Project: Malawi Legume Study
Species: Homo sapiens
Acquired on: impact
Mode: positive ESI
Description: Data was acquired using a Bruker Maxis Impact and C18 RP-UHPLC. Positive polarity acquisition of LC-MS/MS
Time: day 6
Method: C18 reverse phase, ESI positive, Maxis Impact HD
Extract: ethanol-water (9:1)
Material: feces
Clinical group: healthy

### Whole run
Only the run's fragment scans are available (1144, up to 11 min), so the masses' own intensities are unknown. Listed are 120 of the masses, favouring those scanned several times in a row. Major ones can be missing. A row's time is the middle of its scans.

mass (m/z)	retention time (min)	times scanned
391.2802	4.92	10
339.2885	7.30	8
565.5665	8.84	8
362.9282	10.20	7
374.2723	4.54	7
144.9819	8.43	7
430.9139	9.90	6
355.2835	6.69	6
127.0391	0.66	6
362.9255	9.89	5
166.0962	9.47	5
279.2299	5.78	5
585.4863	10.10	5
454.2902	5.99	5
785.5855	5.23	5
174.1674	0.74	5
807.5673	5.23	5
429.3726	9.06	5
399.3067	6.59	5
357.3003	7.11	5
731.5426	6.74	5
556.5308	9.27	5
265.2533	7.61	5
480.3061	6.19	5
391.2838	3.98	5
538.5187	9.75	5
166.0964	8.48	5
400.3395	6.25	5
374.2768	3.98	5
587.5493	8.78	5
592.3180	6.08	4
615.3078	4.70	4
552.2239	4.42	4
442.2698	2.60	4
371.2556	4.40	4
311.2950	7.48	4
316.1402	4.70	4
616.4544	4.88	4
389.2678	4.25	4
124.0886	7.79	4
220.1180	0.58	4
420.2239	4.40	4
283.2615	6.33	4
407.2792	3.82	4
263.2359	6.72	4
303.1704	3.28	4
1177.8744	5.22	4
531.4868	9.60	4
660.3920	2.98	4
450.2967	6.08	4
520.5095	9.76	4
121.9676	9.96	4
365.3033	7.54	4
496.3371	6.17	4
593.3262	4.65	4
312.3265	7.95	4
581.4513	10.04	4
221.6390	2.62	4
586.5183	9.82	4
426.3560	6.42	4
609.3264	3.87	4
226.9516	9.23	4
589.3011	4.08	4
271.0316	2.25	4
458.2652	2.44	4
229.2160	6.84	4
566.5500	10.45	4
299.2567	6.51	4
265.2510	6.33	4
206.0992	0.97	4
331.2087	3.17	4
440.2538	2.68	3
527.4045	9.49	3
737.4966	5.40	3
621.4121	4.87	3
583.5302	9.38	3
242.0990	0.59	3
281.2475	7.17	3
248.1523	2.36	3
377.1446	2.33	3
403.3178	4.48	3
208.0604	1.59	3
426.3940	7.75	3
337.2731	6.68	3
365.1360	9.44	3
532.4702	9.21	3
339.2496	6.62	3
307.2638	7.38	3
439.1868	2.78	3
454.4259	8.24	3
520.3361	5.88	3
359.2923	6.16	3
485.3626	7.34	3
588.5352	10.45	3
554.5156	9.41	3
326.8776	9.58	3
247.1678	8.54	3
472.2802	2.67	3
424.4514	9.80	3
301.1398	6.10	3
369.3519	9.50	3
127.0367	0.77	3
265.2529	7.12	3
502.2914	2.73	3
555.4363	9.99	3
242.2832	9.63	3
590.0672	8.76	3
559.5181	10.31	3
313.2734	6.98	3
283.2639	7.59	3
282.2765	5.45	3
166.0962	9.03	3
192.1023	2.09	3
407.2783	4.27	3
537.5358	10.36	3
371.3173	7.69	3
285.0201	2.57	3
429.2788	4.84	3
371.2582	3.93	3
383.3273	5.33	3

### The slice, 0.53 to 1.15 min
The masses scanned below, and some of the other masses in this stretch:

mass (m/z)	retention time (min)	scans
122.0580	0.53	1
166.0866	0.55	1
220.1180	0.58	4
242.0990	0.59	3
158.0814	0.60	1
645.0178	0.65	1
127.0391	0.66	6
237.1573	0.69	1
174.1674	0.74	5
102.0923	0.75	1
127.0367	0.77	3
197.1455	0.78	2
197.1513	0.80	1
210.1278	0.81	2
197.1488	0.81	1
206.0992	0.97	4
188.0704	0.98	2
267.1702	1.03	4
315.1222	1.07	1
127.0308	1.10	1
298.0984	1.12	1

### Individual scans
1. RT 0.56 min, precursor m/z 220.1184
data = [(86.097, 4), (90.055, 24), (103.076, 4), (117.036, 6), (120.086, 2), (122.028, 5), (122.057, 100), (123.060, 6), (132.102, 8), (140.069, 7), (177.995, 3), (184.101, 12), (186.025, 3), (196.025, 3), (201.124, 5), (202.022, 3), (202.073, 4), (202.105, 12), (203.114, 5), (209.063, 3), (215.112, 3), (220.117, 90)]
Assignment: [M+H]+ of C9H17NO5, probably pantothenic acid, CC(C)(CO)C(O)C(=O)NCCC(=O)O. Class: Organooxygen compounds.
Peak assignments:
- 90.055: C3H8NO2+ loss of C6H10O3
- 103.076: C5H11O2+ from *C(O)C(C)(C)CO
- 132.102: C6H14NO2+ loss of C3H4O3
- 140.069: C7H10NO2+
- 202.105: C9H16NO4+ loss of H2O
- 220.117: precursor
Candidates for C9H17NO5 [M+H]+, with the chance of each:
- 87% pantothenic acid, CC(C)(CO)C(O)C(=O)NCCC(=O)O
- 13% none of these

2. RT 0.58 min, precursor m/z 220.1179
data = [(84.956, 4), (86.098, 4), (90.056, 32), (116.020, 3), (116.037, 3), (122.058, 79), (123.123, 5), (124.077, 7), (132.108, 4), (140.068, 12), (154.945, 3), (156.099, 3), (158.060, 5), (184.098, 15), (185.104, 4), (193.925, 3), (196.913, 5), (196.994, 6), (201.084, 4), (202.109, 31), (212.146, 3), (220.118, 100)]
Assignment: Tentatively pantothenic acid, CC(C)(CO)C(O)C(=O)NCCC(=O)O (C9H17NO5, [M+H]+). This scan alone may not settle the call.
Peak assignments:
- 90.056: C3H8NO2+ loss of C6H10O3
- 124.077: C7H10NO+
- 184.098: C9H14NO3+ loss of 2 H2O
- 202.109: C9H16NO4+ loss of H2O
- 220.118: precursor
Candidates for C9H17NO5 [M+H]+, with the chance of each:
- 54% pantothenic acid, CC(C)(CO)C(O)C(=O)NCCC(=O)O
- 46% none of these

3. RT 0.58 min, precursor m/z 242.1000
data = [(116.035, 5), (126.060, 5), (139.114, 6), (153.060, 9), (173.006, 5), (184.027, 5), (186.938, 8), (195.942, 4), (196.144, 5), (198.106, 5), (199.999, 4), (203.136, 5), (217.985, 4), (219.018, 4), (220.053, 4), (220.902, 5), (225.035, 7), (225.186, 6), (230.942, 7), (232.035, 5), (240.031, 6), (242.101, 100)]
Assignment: Elutes with scan 1, and the two masses fit one molecule, C9H17NO5, as [M+H]+ there and [M+Na]+ here. So this ion is probably C9H17NNaO5+.

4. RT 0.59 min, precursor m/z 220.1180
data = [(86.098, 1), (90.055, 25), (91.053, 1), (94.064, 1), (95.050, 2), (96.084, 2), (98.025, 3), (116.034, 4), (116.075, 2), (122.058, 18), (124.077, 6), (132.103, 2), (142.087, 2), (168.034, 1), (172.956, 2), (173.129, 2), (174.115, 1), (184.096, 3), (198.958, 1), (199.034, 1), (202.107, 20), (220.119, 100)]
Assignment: [M+H]+ of C9H17NO5, probably pantothenic acid, CC(C)(CO)C(O)C(=O)NCCC(=O)O. Class: Organooxygen compounds.
Peak assignments:
- 86.098: C5H12N+ loss of C4H6O5
- 90.055: C3H8NO2+ loss of C6H10O3
- 91.053: C7H7+
- 94.064: C6H8N+
- 95.050: C6H7O+
- 98.025: C4H4NO2+
- 116.034: C4H6NO3+ from *C(=O)NCCC(=O)O
- 122.058: C7H8NO+
- 124.077: C7H10NO+
- 132.103: C6H14NO2+ loss of C3H4O3
- 142.087: C7H12NO2+ loss of C2H6O3
- 184.096: C9H14NO3+ loss of 2 H2O
- 202.107: C9H16NO4+ loss of H2O
- 220.119: precursor
Candidates for C9H17NO5 [M+H]+, with the chance of each:
- 85% pantothenic acid, CC(C)(CO)C(O)C(=O)NCCC(=O)O
- 15% none of these

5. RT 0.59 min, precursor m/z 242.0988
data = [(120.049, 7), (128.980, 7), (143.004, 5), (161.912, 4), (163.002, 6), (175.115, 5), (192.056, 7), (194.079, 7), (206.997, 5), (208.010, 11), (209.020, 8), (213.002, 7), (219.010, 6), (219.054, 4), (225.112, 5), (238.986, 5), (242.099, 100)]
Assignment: Elutes with scan 1, and together they fit one molecule, C9H17NO5, as [M+H]+ there and [M+Na]+ here. The ion is then C9H17NNaO5+.

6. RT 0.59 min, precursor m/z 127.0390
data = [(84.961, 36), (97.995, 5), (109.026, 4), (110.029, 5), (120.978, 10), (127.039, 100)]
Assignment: Tentative composition C6H7O3+. This scan alone may not settle the call.

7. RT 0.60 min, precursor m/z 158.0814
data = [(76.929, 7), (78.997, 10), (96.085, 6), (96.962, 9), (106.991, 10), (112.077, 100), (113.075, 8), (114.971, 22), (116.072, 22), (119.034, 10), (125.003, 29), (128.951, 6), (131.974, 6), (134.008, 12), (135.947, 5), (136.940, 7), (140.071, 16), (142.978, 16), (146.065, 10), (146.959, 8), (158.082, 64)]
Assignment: [M+H]+ of C7H11NO3, probably N-acetylproline, CC(=O)N1CCCC1C(=O)O. Class: Carboxylic acids and derivatives. This scan alone may not settle the call.
Peak assignments:
- 112.077: C6H10NO+ loss of CH2O2
- 116.072: C5H10NO2+ loss of C2H2O
- 140.071: C7H10NO2+ loss of H2O
- 158.082: precursor
Candidates for C7H11NO3 [M+H]+, with the chance of each:
- 81% N-acetylproline, CC(=O)N1CCCC1C(=O)O
- 19% none of these

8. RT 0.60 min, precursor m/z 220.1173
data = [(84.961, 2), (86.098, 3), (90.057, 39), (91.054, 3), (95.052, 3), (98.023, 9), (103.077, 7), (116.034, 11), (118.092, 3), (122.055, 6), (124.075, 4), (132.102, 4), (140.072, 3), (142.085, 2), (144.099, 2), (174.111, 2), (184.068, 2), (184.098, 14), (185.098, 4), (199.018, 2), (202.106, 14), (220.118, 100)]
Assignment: [M+H]+ of C9H17NO5, probably pantothenic acid, CC(C)(CO)C(O)C(=O)NCCC(=O)O. Class: Organooxygen compounds.
Peak assignments:
- 86.098: C5H12N+ loss of C4H6O5
- 91.054: C7H7+
- 98.023: C4H4NO2+
- 103.077: C5H11O2+ from *C(O)C(C)(C)CO
- 116.034: C4H6NO3+ from *C(=O)NCCC(=O)O
- 124.075: C7H10NO+
- 132.102: C6H14NO2+ loss of C3H4O3
- 140.072: C7H10NO2+
- 142.085: C7H12NO2+ loss of C2H6O3
- 174.111: C8H16NO3+ loss of CH2O2
- 184.098: C9H14NO3+ loss of 2 H2O
- 202.106: C9H16NO4+ loss of H2O
- 220.118: precursor
Candidates for C9H17NO5 [M+H]+, with the chance of each:
- 87% pantothenic acid, CC(C)(CO)C(O)C(=O)NCCC(=O)O
- 13% none of these

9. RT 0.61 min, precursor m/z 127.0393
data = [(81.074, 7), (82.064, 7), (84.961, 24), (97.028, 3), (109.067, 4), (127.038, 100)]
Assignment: Tentative composition C6H7O3+. This scan alone may not settle the call.

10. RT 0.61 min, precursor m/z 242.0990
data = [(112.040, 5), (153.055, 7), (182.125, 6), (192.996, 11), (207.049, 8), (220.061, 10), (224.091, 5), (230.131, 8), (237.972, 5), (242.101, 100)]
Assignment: Elutes with scan 1, and together they fit one molecule, C9H17NO5, as [M+H]+ there and [M+Na]+ here. The ion is then C9H17NNaO5+.

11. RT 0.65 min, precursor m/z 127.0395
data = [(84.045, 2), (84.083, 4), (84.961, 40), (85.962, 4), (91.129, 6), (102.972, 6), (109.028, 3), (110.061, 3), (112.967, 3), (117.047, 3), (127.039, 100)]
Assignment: Tentative composition C6H7O3+. This scan alone may not settle the call.

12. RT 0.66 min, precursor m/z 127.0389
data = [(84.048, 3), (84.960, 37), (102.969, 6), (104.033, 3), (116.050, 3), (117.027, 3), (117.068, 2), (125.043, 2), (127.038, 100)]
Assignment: Tentative composition C6H7O3+. This scan alone may not settle the call.

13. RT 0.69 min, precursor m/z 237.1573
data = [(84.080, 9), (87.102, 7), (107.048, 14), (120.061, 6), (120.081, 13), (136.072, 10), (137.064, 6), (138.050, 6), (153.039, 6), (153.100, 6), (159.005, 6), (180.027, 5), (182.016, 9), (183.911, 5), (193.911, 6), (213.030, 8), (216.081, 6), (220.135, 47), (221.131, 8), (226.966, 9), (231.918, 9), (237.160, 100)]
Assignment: Tentative composition C13H21N2O2+.

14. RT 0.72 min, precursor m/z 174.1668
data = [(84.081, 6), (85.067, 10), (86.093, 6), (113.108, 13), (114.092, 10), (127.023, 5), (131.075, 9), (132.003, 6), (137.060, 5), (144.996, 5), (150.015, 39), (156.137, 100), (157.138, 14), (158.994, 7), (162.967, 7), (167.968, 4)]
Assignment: No annotation.

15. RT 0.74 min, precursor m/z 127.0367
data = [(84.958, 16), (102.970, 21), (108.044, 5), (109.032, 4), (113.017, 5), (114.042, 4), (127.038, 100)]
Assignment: Likely inorganic or metal-containing ion.

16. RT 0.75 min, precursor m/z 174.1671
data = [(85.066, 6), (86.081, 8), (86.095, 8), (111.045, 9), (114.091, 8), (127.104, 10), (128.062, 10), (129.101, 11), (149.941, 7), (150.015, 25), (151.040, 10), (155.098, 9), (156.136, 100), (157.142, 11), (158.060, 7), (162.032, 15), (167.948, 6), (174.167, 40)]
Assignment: Precursor loses NH3 to 157.142.

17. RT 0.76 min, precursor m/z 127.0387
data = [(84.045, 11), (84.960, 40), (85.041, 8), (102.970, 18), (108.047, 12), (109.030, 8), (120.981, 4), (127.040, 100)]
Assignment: Likely inorganic or metal-containing ion.

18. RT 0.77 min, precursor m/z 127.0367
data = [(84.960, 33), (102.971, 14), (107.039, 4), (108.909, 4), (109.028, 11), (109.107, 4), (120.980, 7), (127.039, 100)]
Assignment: Likely inorganic or metal-containing ion.

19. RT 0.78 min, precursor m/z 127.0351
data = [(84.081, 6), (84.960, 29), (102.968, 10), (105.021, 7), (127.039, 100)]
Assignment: Likely inorganic or metal-containing ion. This scan alone may not settle the call.

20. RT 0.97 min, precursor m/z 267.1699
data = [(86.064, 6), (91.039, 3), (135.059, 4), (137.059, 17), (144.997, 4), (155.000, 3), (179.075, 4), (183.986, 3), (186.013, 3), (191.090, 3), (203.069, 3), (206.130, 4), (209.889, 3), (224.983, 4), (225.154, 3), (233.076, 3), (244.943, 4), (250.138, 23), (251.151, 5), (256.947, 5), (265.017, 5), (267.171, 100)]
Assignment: Tentative composition C14H23N2O3+. This scan alone may not settle the call.

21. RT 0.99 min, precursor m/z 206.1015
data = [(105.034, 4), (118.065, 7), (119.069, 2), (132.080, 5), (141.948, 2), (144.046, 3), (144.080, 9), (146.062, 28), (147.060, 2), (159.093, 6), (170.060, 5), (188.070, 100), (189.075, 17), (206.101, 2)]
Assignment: Not annotated.

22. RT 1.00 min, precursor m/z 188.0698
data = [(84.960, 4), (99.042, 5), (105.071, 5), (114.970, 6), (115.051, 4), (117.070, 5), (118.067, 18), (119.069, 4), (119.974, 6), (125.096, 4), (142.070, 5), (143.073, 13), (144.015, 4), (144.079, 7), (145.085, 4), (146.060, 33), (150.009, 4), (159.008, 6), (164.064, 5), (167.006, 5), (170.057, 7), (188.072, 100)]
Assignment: Composition C11H10NO2+; not identified further.

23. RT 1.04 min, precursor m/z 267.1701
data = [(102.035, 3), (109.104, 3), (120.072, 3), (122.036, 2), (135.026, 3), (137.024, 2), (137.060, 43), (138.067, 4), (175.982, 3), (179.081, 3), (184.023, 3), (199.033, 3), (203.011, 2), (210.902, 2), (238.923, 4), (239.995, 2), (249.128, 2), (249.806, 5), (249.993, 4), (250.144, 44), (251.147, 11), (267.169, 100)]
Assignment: Ion C14H23N2O3+, likely [M+H]+ of C14H22N2O3; structure open. This scan alone may not settle the call.
Peak assignments:
- 102.035: C7H4N+
- 137.024: C7H5O3+ loss of C7H18N2
- 137.060: C8H9O2+ loss of C6H14N2O
- 179.081: C9H11N2O2+ loss of C5H12O
- 250.144: C14H20NO3+ loss of NH3
- 267.169: precursor
Candidates for C14H22N2O3 [M+H]+, with the chance of each:
- 13% COc1cc(CCC(=O)NCCCCN)ccc1O
- 87% none of these

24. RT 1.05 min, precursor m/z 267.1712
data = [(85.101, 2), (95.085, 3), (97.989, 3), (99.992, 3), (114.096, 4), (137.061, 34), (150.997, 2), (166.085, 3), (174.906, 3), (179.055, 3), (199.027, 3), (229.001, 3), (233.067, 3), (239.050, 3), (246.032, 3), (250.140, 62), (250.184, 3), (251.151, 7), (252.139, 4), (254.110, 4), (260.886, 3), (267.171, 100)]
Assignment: Composition C14H23N2O3+; not identified further. This scan alone may not settle the call.

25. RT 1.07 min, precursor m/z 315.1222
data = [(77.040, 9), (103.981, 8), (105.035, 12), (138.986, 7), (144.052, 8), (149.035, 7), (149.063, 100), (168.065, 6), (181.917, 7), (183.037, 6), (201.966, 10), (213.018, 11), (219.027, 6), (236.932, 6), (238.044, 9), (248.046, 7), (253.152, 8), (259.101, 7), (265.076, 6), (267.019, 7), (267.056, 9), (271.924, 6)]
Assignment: Tentative composition C18H19O5+. Some main peaks are unassigned, so the spectrum may be mixed.

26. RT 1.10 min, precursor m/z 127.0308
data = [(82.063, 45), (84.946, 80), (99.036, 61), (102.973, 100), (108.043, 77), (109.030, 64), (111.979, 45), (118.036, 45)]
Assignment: Likely inorganic or metal-containing ion. This scan alone may not settle the call.

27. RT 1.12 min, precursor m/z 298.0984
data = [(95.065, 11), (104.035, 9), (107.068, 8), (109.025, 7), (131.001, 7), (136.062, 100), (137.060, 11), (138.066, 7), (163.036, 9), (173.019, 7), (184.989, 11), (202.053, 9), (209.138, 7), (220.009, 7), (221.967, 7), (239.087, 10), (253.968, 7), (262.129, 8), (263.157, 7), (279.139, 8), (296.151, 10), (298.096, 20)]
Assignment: Tentatively 5'-methylthioadenosine, CSCC1OC(n2cnc3c(N)ncnc32)C(O)C1O (C11H15N5O3S, [M+H]+). This scan alone may not settle the call.
Peak assignments:
- 104.035: C3H6NO3+ loss of C8H10N4S
- 136.062: C5H6N5+ loss of C6H10O3S
- 137.060: C8H9O2+ loss of C3H7N5OS
- 173.019: C9H5N2S+
- 202.053: C8H12NO3S+ loss of C3H4N4
- 298.096: precursor
Candidates for C11H15N5O3S [M+H]+, with the chance of each:
- 53% 5'-methylthioadenosine, CSCC1OC(n2cnc3c(N)ncnc32)C(O)C1O
- 13% CSC1C(O)C(CO)OC1n1cnc2c(N)ncnc21
- 5% CC1(n2cnc3c(N)ncnc32)OC(CO)C(O)C1S
- 29% none of these

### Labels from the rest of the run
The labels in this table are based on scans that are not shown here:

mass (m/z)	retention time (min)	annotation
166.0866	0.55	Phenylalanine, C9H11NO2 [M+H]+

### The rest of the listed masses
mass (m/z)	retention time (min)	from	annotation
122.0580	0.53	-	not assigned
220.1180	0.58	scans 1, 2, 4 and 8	likely pantothenic acid, C9H17NO5 [M+H]+
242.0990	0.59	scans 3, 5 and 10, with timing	probably [M+Na]+ of the molecule that gives 220.1180 (likely pantothenic acid)
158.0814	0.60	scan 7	likely N-acetylproline, C7H11NO3 [M+H]+
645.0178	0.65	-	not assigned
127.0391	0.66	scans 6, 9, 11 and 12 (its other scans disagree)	tentatively C6H7O3+
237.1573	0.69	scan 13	tentatively C13H21N2O2+
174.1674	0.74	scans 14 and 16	not assigned
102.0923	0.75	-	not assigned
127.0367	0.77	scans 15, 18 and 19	probably an inorganic or metal-containing ion
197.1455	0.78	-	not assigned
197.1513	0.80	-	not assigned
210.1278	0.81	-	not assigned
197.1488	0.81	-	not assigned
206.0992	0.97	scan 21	not assigned
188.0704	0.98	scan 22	probably C11H10NO2+
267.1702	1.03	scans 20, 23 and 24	probably C14H22N2O3 [M+H]+
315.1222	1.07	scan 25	tentatively C18H19O5+ (the spectrum may be mixed)
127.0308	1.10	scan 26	probably an inorganic or metal-containing ion
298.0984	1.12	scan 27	tentatively 5'-methylthioadenosine, C11H15N5O3S [M+H]+

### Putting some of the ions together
- At 0.58 min, 2 masses probably come from one molecule, likely pantothenic acid (C9H17NO5): 220.1180 [M+H]+ and 242.0990 [M+Na]+.